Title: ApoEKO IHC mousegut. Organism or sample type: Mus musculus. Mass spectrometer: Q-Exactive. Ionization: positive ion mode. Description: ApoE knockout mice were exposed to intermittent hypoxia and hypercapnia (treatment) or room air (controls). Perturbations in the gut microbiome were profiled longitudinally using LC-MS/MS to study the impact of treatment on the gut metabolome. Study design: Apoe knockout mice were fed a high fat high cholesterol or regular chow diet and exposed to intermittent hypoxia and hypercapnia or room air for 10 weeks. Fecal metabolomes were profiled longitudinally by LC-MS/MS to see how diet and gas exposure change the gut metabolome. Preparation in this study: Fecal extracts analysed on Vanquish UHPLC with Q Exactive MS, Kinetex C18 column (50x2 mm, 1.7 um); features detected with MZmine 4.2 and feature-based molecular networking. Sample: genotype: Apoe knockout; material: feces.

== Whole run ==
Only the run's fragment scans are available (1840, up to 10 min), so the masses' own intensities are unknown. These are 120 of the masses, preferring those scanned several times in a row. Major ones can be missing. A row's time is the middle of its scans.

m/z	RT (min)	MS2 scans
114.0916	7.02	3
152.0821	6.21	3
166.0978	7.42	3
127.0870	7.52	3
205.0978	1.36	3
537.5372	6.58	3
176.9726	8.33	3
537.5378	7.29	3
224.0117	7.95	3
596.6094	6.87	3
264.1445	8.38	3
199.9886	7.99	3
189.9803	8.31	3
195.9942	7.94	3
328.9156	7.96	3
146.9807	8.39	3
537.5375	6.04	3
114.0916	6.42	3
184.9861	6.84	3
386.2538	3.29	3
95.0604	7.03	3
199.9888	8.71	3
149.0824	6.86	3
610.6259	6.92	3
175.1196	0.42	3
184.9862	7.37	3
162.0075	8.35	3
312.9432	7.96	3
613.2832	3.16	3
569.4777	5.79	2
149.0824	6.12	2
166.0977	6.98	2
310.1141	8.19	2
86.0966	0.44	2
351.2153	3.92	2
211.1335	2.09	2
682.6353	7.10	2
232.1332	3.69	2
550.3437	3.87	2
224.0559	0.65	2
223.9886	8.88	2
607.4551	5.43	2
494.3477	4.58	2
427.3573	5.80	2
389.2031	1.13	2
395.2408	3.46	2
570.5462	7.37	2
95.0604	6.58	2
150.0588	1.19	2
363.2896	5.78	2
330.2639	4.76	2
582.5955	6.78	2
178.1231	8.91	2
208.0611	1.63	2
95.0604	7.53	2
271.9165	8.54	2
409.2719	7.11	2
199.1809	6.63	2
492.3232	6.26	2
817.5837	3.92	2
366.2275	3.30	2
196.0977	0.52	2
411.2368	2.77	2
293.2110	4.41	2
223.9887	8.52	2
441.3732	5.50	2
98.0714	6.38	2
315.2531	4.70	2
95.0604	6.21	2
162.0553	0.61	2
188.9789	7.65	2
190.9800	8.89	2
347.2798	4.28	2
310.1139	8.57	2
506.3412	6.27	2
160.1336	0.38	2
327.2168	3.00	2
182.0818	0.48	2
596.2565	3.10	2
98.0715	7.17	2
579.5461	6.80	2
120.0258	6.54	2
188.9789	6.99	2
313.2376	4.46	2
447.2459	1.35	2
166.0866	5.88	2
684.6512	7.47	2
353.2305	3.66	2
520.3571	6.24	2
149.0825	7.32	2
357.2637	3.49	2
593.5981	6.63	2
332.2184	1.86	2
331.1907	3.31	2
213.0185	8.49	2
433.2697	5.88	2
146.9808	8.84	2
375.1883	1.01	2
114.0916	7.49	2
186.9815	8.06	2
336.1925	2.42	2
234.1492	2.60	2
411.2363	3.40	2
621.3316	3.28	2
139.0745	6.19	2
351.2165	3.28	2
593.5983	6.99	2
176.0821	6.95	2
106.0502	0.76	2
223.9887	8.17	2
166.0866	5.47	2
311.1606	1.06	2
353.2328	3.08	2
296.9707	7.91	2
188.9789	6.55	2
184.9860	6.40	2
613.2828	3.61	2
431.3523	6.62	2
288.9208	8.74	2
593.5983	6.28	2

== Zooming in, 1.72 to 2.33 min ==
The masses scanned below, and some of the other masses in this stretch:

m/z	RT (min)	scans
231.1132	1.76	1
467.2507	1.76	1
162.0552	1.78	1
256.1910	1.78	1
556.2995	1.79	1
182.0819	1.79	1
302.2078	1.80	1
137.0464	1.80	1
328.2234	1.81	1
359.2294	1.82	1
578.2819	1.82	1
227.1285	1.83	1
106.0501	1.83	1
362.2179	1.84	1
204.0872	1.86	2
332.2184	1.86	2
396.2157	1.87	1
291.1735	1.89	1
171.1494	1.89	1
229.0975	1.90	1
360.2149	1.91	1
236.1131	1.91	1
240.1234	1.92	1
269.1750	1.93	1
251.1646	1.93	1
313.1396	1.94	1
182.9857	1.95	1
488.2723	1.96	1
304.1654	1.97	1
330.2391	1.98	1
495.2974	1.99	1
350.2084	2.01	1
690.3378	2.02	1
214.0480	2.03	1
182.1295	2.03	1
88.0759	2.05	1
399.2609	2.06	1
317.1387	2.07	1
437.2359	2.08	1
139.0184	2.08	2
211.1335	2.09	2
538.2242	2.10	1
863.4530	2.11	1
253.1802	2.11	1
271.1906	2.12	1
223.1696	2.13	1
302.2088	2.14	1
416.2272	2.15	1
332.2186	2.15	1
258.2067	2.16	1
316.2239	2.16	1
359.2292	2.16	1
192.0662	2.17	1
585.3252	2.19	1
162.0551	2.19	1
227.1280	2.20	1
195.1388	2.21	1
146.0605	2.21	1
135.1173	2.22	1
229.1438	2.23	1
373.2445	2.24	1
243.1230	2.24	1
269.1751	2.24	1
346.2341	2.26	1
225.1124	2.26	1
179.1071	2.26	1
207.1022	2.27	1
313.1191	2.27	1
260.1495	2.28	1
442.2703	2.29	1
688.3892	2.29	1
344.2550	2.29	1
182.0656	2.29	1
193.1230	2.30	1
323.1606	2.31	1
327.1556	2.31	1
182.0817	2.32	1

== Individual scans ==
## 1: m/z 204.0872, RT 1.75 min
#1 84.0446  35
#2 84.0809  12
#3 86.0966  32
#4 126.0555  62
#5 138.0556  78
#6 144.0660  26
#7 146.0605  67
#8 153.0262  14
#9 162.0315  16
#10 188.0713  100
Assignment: Composition C8H14NO5+; not identified further. Confidence 0.91.
Assigned peaks: 144.0660 C6H10NO3+; 138.0556 C7H8NO2+; 126.0555 C6H8NO2+; 86.0966 C5H12N+; 84.0809 C5H10N+; 84.0446 C4H6NO+

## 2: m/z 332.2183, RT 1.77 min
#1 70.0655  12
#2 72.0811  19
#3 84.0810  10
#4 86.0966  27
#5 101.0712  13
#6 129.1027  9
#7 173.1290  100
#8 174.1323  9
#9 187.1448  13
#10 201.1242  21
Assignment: Likely formula C15H29N3O5 ([M+H]+, ion C15H30N3O5+). Confidence 0.96.
Assigned peaks: 201.1242 C9H17N2O3+; 187.1448 C9H19N2O2+; 173.1290 C8H17N2O2+; 129.1027 C6H13N2O+; 101.0712 C4H9N2O+; 86.0966 C5H12N+; 84.0810 C5H10N+; 72.0811 C4H10N+; 70.0655 C4H8N+
Structure candidates for C15H29N3O5 [M+H]+, most likely first: Thr-Val-Leu, CC(C)CC(NC(=O)C(NC(=O)C(N)C(C)O)C(C)C)C(=O)O 20%; Thr-Val-Ile, CCC(C)C(NC(=O)C(NC(=O)C(N)C(C)O)C(C)C)C(=O)O 14%; something else 66%

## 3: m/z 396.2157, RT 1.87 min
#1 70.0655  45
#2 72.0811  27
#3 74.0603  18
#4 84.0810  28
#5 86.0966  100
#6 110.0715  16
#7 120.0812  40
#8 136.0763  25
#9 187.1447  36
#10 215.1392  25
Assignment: By mass alone: 136.0763 C8H10NO+, 120.0812 C8H10N+, 110.0715 C5H8N3+, 86.0966 C5H12N+, 84.0810 C5H10N+, 74.0603 C3H8NO+, 72.0811 C4H10N+, 70.0655 C4H8N+. Possible markers: 136.0763 (tyrosine immonium), 120.0812 (phenylalanine immonium), 110.0715 (histidine immonium). No confident formula. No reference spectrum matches.

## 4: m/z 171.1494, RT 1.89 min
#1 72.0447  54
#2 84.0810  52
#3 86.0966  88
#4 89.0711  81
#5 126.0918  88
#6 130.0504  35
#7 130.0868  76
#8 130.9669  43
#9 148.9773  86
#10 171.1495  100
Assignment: Likely formula C9H18N2O ([M+H]+, ion C9H19N2O+). A better scan would help confirm this. Confidence 0.75.
Assigned peaks: 171.1495 precursor; 126.0918 C7H12NO+; 89.0711 C3H9N2O+; 86.0966 C5H12N+; 84.0810 C5H10N+; 72.0447 C3H6NO+

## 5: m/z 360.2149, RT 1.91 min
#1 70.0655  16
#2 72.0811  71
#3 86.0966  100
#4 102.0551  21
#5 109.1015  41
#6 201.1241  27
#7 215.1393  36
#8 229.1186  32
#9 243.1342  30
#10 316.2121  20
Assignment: [M+H]+ of C16H29N3O6; a weak lead is Ile-Glu-Val, CCC(C)C(N)C(=O)NC(CCC(=O)O)C(=O)NC(C(=O)O)C(C)C or something close to it. Confidence 0.52.
Assigned peaks: 243.1342 C11H19N2O4+; 229.1186 C10H17N2O4+; 215.1393 C10H19N2O3+; 201.1241 C9H17N2O3+; 109.1015 C8H13+; 102.0551 C4H8NO2+; 86.0966 C5H12N+; 72.0811 C4H10N+; 70.0655 C4H8N+
Structure candidates for C16H29N3O6 [M+H]+, most likely first: Ile-Glu-Val, CCC(C)C(N)C(=O)NC(CCC(=O)O)C(=O)NC(C(=O)O)C(C)C 43%; Leu-Glu-Val, CC(C)CC(N)C(=O)NC(CCC(=O)O)C(=O)NC(C(=O)O)C(C)C 9%; something else 48%

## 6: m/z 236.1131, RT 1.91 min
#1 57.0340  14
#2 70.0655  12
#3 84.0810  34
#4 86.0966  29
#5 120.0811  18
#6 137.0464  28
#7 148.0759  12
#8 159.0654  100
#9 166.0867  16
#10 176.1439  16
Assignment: Best ion formula, uncertain: C9H18NO6+. Confidence 0.73.
Assigned peaks: 159.0654 C7H11O4+; 57.0340 C3H5O+

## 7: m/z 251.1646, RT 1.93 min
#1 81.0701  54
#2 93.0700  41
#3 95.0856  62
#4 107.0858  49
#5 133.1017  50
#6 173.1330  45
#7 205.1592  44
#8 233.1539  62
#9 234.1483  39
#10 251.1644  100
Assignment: Losses from the precursor: H2O to 233.1539, CH2O2 to 205.1592. By mass alone: 173.1330 C13H17+, 133.1017 C10H13+, 107.0858 C8H11+, 95.0856 C7H11+, 93.0700 C7H9+, 81.0701 C6H9+. No confident formula. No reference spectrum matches.

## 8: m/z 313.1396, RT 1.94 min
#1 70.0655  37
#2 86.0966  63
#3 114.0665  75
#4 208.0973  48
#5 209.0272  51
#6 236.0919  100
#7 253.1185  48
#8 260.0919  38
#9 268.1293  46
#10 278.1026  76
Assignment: Best ion formula, uncertain: C14H21N2O6+. Confidence 0.76.
Assigned peaks: 278.1026 C14H16NO5+; 260.0919 C14H14NO4+; 253.1185 C12H17N2O4+; 236.0919 C12H14NO4+; 208.0973 C11H14NO3+; 86.0966 C5H12N+; 70.0655 C4H8N+

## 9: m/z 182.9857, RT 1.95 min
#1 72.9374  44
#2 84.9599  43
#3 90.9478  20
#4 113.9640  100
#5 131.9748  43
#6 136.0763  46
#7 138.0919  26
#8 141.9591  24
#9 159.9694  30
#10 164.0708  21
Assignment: Likely iron adduct ion: FeC5H7N2O2+. Confidence 0.77.

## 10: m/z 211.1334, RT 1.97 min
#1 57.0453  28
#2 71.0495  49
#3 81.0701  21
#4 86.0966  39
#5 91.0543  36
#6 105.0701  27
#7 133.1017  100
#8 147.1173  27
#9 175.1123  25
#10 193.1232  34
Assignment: Losses from the precursor: H2O to 193.1232, 2 H2O to 175.1123, CH2O2 + H2O to 147.1173. By mass alone: 147.1173 C11H15+, 133.1017 C10H13+, 105.0701 C8H9+, 91.0543 C7H7+, 86.0966 C5H12N+, 81.0701 C6H9+, 71.0495 C4H7O+. Possible markers: 91.0543 (benzyl or tropylium), 86.0966 (leucine or isoleucine immonium). No confident formula. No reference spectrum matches.

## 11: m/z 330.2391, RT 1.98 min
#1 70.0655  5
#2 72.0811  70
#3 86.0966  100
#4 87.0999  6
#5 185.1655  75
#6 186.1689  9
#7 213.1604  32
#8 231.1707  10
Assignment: Likely formula C16H31N3O4 ([M+H]+, ion C16H32N3O4+). Confidence 1.00. Class: Polypeptides.
Assigned peaks: 231.1707 C11H23N2O3+; 213.1604 C11H21N2O2+; 185.1655 C10H21N2O+; 86.0966 C5H12N+; 72.0811 C4H10N+; 70.0655 C4H8N+
Structure candidates for C16H31N3O4 [M+H]+, most likely first: Leu-Val-Val, CC(C)CC(N)C(=O)NC(C(=O)NC(C(=O)O)C(C)C)C(C)C 11%; Ile-Val-Val, CCC(C)C(N)C(=O)NC(C(=O)NC(C(=O)O)C(C)C)C(C)C 5%; Val-Ile-Val, CCC(C)C(NC(=O)C(N)C(C)C)C(=O)NC(C(=O)O)C(C)C 5%; Val-Leu-Val, CC(C)CC(NC(=O)C(N)C(C)C)C(=O)NC(C(=O)O)C(C)C 3%; something else 76%

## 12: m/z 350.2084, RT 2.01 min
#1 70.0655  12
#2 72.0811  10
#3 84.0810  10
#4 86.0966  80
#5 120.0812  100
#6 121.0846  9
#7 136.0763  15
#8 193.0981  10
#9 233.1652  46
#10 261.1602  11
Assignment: [M+H]+ of C18H27N3O4; a weak lead is Phe-Ile-Ala, CCC(C)C(NC(=O)C(N)Cc1ccccc1)C(=O)NC(C)C(=O)O or something close to it. Confidence 0.52. Class: Polypeptides.
Assigned peaks: 261.1602 C15H21N2O2+; 233.1652 C14H21N2O+; 193.0981 C10H13N2O2+; 136.0763 C8H10NO+; 120.0812 C8H10N+; 86.0966 C5H12N+; 84.0810 C5H10N+; 72.0811 C4H10N+; 70.0655 C4H8N+
Structure candidates for C18H27N3O4 [M+H]+, most likely first: Phe-Ile-Ala, CCC(C)C(NC(=O)C(N)Cc1ccccc1)C(=O)NC(C)C(=O)O 6%; Leu-Phe-Ala, CC(C)CC(N)C(=O)NC(Cc1ccccc1)C(=O)NC(C)C(=O)O 6%; Ile-Phe-Ala, CCC(C)C(N)C(=O)NC(Cc1ccccc1)C(=O)NC(C)C(=O)O 4%; Phe-Ala-Ile, CCC(C)C(NC(=O)C(C)NC(=O)C(N)Cc1ccccc1)C(=O)O 3%; something else 81%

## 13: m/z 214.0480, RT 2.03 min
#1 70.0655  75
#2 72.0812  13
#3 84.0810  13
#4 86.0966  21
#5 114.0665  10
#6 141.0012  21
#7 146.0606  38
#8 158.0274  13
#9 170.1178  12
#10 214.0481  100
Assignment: Best ion formula, uncertain: C10H9NNaO3+.

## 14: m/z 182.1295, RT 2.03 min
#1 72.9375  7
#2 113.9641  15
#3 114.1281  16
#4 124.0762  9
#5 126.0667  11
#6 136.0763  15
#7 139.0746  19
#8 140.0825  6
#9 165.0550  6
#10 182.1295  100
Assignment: Best ion formula, uncertain: C9H16N3O+. A better scan would help confirm this. Confidence 0.78.
Assigned peaks: 182.1295 precursor; 140.0825 C6H10N3O+; 139.0746 C6H9N3O+•; 136.0763 C8H10NO+; 126.0667 C5H8N3O+; 124.0762 C7H10NO+; 114.1281 C7H16N+

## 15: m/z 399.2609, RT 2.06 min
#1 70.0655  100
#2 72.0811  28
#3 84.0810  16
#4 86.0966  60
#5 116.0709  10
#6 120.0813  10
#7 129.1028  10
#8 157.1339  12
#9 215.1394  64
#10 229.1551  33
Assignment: [M+H]+ of C19H34N4O5; a weak lead is CCC(C)C(NC(=O)C1CCCN1C(=O)C(NC(=O)C(C)N)C(C)C)C(=O)O or something close to it. Confidence 0.52. Class: Polypeptides.
Assigned peaks: 229.1551 C11H21N2O3+; 215.1394 C10H19N2O3+; 157.1339 C8H17N2O+; 129.1028 C6H13N2O+; 120.0813 C8H10N+; 116.0709 C5H10NO2+; 86.0966 C5H12N+; 84.0810 C5H10N+; 72.0811 C4H10N+; 70.0655 C4H8N+
Structure candidates for C19H34N4O5 [M+H]+, most likely first: CCC(C)C(NC(=O)C1CCCN1C(=O)C(NC(=O)C(C)N)C(C)C)C(=O)O 12%; CCC(C)C(NC(=O)C1CCCN1C(=O)C(C)NC(=O)C(N)C(C)C)C(=O)O (in silico) 4%; something else 84%

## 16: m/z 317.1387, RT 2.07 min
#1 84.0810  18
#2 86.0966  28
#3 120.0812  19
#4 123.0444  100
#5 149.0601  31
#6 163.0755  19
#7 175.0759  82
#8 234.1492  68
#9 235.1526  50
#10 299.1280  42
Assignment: Losses from the precursor: H2O to 299.1280. By mass alone: 123.0444 C7H7O2+, 120.0812 C8H10N+, 86.0966 C5H12N+, 84.0810 C5H10N+. Possible markers: 120.0812 (phenylalanine immonium), 86.0966 (leucine or isoleucine immonium), 84.0810 (lysine or pipecolate immonium). No confident formula. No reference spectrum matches.

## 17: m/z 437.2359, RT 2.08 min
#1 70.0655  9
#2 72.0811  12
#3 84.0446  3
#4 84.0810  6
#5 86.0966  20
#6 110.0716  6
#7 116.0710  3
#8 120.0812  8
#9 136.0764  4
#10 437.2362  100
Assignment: By mass alone: 136.0764 C8H10NO+, 120.0812 C8H10N+, 116.0710 C5H10NO2+, 110.0716 C5H8N3+, 86.0966 C5H12N+, 84.0810 C5H10N+, 84.0446 C4H6NO+, 72.0811 C4H10N+, 70.0655 C4H8N+. Possible markers: 136.0764 (tyrosine immonium), 120.0812 (phenylalanine immonium), 110.0716 (histidine immonium). Tentative formulas, best first: C16H33N6O8+, score 0.17. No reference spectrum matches.

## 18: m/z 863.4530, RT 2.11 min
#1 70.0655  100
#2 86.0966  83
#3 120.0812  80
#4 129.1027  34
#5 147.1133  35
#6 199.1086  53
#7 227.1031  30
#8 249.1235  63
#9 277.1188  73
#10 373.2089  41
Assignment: By mass alone: 147.1133 C6H15N2O2+, 129.1027 C6H13N2O+, 120.0812 C8H10N+, 86.0966 C5H12N+, 70.0655 C4H8N+. Possible markers: 120.0812 (phenylalanine immonium), 86.0966 (leucine or isoleucine immonium), 70.0655 (proline immonium). No confident formula. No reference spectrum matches.

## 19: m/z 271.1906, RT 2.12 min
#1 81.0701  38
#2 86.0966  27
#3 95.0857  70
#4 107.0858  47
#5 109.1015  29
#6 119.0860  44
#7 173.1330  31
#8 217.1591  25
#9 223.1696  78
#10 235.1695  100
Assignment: Losses from the precursor: 2 H2O to 235.1695, 3 H2O to 217.1591. By mass alone: 109.1015 C8H13+, 107.0858 C8H11+, 95.0857 C7H11+, 86.0966 C5H12N+, 81.0701 C6H9+. Possible markers: 86.0966 (leucine or isoleucine immonium). No confident formula. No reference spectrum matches.

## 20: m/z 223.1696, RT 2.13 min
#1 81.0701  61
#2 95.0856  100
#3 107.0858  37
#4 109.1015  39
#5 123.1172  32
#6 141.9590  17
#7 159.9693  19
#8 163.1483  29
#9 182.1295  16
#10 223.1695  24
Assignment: Likely formula C14H22O2 ([M+H]+, ion C14H23O2+). Confidence 0.80.
Assigned peaks: 223.1695 precursor; 163.1483 C12H19+; 123.1172 C9H15+; 109.1015 C8H13+; 107.0858 C8H11+; 95.0856 C7H11+; 81.0701 C6H9+

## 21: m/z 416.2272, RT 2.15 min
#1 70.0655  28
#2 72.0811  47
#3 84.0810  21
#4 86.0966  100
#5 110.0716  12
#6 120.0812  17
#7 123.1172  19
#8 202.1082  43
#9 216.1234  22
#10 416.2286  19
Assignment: By mass alone: 123.1172 C9H15+, 120.0812 C8H10N+, 110.0716 C5H8N3+, 86.0966 C5H12N+, 84.0810 C5H10N+, 72.0811 C4H10N+, 70.0655 C4H8N+. Possible markers: 120.0812 (phenylalanine immonium), 86.0966 (leucine or isoleucine immonium), 84.0810 (lysine or pipecolate immonium). Tentative formulas, best first: C20H34NO8+, score 0.24. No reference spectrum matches.

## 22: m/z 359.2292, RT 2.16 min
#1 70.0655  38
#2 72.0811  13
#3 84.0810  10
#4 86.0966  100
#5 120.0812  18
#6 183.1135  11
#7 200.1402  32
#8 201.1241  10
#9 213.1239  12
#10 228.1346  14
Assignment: [M+H]+ of C16H30N4O5; a weak lead is Asn-Leu-Ile, CCC(C)C(NC(=O)C(CC(C)C)NC(=O)C(N)CC(N)=O)C(=O)O or something close to it. Confidence 0.52. Class: Polypeptides.
Assigned peaks: 228.1346 C10H18N3O3+; 213.1239 C10H17N2O3+; 201.1241 C9H17N2O3+; 200.1402 C9H18N3O2+; 183.1135 C9H15N2O2+; 120.0812 C8H10N+; 86.0966 C5H12N+; 84.0810 C5H10N+; 72.0811 C4H10N+; 70.0655 C4H8N+

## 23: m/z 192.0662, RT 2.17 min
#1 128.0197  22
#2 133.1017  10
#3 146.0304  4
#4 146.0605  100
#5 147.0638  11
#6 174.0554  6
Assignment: Tentatively 5-hydroxyindole-3-acetic acid, O=C(O)Cc1c[nH]c2ccc(O)cc12 (C10H9NO3, [M+H]+). Confidence 0.55. Class: Indoles and derivatives.
Assigned peaks: 174.0554 C10H8NO2+; 146.0605 C9H8NO+
Structure candidates for C10H9NO3 [M+H]+, most likely first: 5-hydroxyindole-3-acetic acid, O=C(O)Cc1c[nH]c2ccc(O)cc12 55%; (2-oxo-2,3-dihydro-1H-indol-3-yl)acetic acid, O=C(O)CC1C(O)=Nc2ccccc21 7%; something else 38%

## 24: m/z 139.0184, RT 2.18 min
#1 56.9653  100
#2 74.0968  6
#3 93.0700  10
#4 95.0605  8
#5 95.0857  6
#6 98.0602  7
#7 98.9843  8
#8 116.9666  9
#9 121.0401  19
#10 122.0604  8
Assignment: Reads as inorganic or metal-containing ion. A better scan would help confirm this. Confidence 0.69.

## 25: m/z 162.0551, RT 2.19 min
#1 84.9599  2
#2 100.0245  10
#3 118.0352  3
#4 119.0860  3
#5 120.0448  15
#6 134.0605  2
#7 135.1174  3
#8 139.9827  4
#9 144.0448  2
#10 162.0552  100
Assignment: Best ion formula, uncertain: C9H8NO2+.

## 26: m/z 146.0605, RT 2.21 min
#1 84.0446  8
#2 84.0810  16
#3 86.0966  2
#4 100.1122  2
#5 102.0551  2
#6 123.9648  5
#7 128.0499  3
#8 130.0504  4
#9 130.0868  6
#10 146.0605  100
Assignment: Composition C9H8NO+; not identified further. A better scan would help confirm this.

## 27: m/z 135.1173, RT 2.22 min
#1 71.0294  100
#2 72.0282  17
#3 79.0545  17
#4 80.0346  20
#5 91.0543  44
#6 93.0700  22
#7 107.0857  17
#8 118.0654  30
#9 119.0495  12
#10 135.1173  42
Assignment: Composition C10H15+; not identified further. Some main peaks are unassigned, so the spectrum may be mixed.

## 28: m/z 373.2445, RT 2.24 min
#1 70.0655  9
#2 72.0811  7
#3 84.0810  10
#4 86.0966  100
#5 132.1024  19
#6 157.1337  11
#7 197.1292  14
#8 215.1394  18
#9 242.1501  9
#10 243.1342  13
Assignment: [M+H]+ of C17H32N4O5; a weak lead is Gln-Leu-Ile, CCC(C)C(NC(=O)C(CC(C)C)NC(=O)C(N)CCC(N)=O)C(=O)O or something close to it. Confidence 0.51. Class: Carboxylic acids and derivatives.
Assigned peaks: 243.1342 C11H19N2O4+; 242.1501 C11H20N3O3+; 215.1394 C10H19N2O3+; 197.1292 C10H17N2O2+; 157.1337 C8H17N2O+; 132.1024 C6H14NO2+; 86.0966 C5H12N+; 84.0810 C5H10N+; 72.0811 C4H10N+; 70.0655 C4H8N+

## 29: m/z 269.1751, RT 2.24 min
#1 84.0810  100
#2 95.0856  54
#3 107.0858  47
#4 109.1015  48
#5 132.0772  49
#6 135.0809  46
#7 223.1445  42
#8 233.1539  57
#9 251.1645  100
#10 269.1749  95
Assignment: Losses from the precursor: H2O to 251.1645, 2 H2O to 233.1539. By mass alone: 135.0809 C9H11O+, 109.1015 C8H13+, 107.0858 C8H11+, 95.0856 C7H11+, 84.0810 C5H10N+. Possible markers: 84.0810 (lysine or pipecolate immonium). No confident formula. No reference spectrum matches.

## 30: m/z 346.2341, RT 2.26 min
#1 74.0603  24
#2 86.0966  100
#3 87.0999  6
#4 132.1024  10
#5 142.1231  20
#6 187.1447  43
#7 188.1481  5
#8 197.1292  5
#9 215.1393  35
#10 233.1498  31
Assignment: Likely formula C16H31N3O5 ([M+H]+, ion C16H32N3O5+). Confidence 0.98. Class: Polypeptides.
Assigned peaks: 233.1498 C10H21N2O4+; 215.1393 C10H19N2O3+; 197.1292 C10H17N2O2+; 187.1447 C9H19N2O2+; 142.1231 C8H16NO+; 132.1024 C6H14NO2+; 86.0966 C5H12N+; 74.0603 C3H8NO+
Structure candidates for C16H31N3O5 [M+H]+, most likely first: Thr-Ile-Ile, CCC(C)C(NC(=O)C(NC(=O)C(N)C(C)O)C(C)CC)C(=O)O 13%; Thr-Ile-Leu, CCC(C)C(NC(=O)C(N)C(C)O)C(=O)NC(CC(C)C)C(=O)O 7%; Thr-Leu-Ile, CCC(C)C(NC(=O)C(CC(C)C)NC(=O)C(N)C(C)O)C(=O)O 5%; something else 75%

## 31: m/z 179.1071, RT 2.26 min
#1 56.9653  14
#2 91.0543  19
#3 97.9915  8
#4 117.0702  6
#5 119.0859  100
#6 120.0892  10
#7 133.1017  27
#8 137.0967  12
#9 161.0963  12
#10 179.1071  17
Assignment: Likely formula C11H14O2 ([M+H]+, ion C11H15O2+). Confidence 0.77.
Assigned peaks: 179.1071 precursor; 161.0963 C11H13O+; 137.0967 C9H13O+; 133.1017 C10H13+; 119.0859 C9H11+; 117.0702 C9H9+; 91.0543 C7H7+

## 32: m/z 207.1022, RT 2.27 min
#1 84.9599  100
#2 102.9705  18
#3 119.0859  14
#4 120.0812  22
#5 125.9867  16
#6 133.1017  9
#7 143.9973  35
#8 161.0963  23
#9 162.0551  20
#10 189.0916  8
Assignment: Losses from the precursor: CH2O2 to 161.0963. By mass alone: 133.1017 C10H13+, 119.0859 C9H11+. No confident formula. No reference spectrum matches.

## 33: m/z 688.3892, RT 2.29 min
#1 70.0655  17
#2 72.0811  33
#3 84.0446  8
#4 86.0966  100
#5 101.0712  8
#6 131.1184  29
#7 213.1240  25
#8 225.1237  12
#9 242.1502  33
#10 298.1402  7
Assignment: Likely formula C30H53N7O11 ([M+H]+, ion C30H54N7O11+). Confidence 0.75.
Assigned peaks: 298.1402 C13H20N3O5+; 242.1502 C11H20N3O3+; 225.1237 C11H17N2O3+; 213.1240 C10H17N2O3+; 131.1184 C6H15N2O+; 101.0712 C4H9N2O+; 86.0966 C5H12N+; 84.0446 C4H6NO+; 72.0811 C4H10N+; 70.0655 C4H8N+

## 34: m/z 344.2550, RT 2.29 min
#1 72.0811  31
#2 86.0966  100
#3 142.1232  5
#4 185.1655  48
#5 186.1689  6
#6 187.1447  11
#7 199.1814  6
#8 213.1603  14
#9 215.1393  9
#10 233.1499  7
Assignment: Likely formula C17H33N3O4 ([M+H]+, ion C17H34N3O4+). Confidence 0.98. Class: Polypeptides.
Assigned peaks: 233.1499 C10H21N2O4+; 215.1393 C10H19N2O3+; 213.1603 C11H21N2O2+; 199.1814 C11H23N2O+; 187.1447 C9H19N2O2+; 185.1655 C10H21N2O+; 142.1232 C8H16NO+; 86.0966 C5H12N+; 72.0811 C4H10N+
Structure candidates for C17H33N3O4 [M+H]+, most likely first: Val-Ile-Ile, CCC(C)C(NC(=O)C(NC(=O)C(N)C(C)C)C(C)CC)C(=O)O 6%; Val-Ile-Leu, CCC(C)C(NC(=O)C(N)C(C)C)C(=O)NC(CC(C)C)C(=O)O 4%; Val-Leu-Ile, CCC(C)C(NC(=O)C(CC(C)C)NC(=O)C(N)C(C)C)C(=O)O 3%; something else 87%

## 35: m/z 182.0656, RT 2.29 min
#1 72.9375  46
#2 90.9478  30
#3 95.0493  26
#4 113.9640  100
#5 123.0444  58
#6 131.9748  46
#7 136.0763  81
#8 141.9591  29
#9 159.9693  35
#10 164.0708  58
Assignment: By mass alone: 136.0763 C8H10NO+. Possible markers: 136.0763 (tyrosine immonium). No confident formula. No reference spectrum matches.

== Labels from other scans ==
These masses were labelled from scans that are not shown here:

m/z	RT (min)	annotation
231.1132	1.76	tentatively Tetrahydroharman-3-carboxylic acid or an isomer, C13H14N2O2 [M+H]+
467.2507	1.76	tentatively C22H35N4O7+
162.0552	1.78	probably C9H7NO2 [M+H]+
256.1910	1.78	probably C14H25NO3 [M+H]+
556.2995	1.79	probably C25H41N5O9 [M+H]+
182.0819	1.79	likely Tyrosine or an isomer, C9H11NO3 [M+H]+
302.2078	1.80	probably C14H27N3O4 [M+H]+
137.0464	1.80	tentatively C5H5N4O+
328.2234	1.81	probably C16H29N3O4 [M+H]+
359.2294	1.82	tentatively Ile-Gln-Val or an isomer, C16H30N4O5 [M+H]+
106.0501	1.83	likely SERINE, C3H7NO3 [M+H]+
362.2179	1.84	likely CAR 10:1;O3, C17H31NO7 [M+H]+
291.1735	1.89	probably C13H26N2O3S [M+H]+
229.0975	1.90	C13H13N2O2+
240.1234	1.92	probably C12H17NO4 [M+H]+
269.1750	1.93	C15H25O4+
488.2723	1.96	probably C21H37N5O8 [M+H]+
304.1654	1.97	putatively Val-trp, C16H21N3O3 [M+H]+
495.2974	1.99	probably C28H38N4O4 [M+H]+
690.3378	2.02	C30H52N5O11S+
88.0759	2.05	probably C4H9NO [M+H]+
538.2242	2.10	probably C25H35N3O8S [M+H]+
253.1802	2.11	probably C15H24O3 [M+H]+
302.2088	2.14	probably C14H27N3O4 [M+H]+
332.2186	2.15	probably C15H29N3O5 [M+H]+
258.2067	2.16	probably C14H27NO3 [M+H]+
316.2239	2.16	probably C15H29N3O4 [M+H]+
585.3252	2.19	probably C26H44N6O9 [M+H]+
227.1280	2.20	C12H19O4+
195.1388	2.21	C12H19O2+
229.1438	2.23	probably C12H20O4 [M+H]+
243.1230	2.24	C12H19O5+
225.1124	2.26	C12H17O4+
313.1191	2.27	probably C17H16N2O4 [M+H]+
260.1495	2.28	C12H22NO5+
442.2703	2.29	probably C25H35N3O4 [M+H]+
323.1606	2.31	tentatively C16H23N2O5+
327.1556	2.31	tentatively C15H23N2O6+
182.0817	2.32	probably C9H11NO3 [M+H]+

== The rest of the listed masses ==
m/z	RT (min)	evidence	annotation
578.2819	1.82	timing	probably [M+Na]+ of the molecule that gives 556.2995 (C25H41N5O9)
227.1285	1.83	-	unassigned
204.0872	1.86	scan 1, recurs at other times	C8H14NO5+ (perhaps background, or a peak's tail)
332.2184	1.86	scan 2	probably C15H29N3O5 [M+H]+
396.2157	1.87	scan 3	unassigned
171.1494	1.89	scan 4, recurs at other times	probably C9H18N2O [M+H]+ (perhaps background, or a peak's tail)
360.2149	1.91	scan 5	tentatively Ile-Glu-Val or an isomer, C16H29N3O6 [M+H]+
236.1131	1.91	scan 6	tentatively C9H18NO6+
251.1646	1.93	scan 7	unassigned
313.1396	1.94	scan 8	tentatively C14H21N2O6+
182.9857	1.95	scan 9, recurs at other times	probably an iron adduct ion (perhaps background, or a peak's tail)
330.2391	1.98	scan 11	probably C16H31N3O4 [M+H]+
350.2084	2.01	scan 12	tentatively Phe-Ile-Ala or an isomer, C18H27N3O4 [M+H]+
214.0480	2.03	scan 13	tentatively C10H9NNaO3+
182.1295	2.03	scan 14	tentatively C9H16N3O+
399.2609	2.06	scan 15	tentatively CCC(C)C(NC(=O)C1CCCN1C(=O)C(NC(=O)C(C)N)C(C)C)C(=O)O or an isomer, C19H34N4O5 [M+H]+
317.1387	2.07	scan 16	unassigned
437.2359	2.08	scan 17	unassigned
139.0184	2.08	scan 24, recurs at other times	probably an inorganic or metal-containing ion (perhaps background, or a peak's tail)
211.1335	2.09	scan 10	unassigned
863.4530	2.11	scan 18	unassigned
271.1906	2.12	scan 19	unassigned
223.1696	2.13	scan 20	probably C14H22O2 [M+H]+
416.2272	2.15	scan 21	unassigned
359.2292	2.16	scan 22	tentatively Asn-Leu-Ile or an isomer, C16H30N4O5 [M+H]+
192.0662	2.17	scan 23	tentatively 5-hydroxyindole-3-acetic acid, C10H9NO3 [M+H]+
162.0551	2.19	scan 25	tentatively C9H8NO2+
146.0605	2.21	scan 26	probably C9H8NO+
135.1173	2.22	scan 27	probably C10H15+ (the spectrum may be mixed)
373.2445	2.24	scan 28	tentatively Gln-Leu-Ile or an isomer, C17H32N4O5 [M+H]+
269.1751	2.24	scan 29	unassigned
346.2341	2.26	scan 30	probably C16H31N3O5 [M+H]+
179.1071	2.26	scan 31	probably C11H14O2 [M+H]+
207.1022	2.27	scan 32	unassigned
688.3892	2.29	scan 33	probably C30H53N7O11 [M+H]+
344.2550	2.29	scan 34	probably C17H33N3O4 [M+H]+
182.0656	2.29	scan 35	unassigned
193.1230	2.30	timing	probably [M+H-2H2O]+ of the molecule that gives 229.1438 (C12H20O4)

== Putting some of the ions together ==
- At 1.79 min, 2 masses probably come from one molecule, C25H41N5O9: 556.2995 [M+H]+ and 578.2819 [M+Na]+.
- At 2.23 min, 2 masses probably come from one molecule, C12H20O4: 229.1438 [M+H]+ and 193.1230 [M+H-2H2O]+.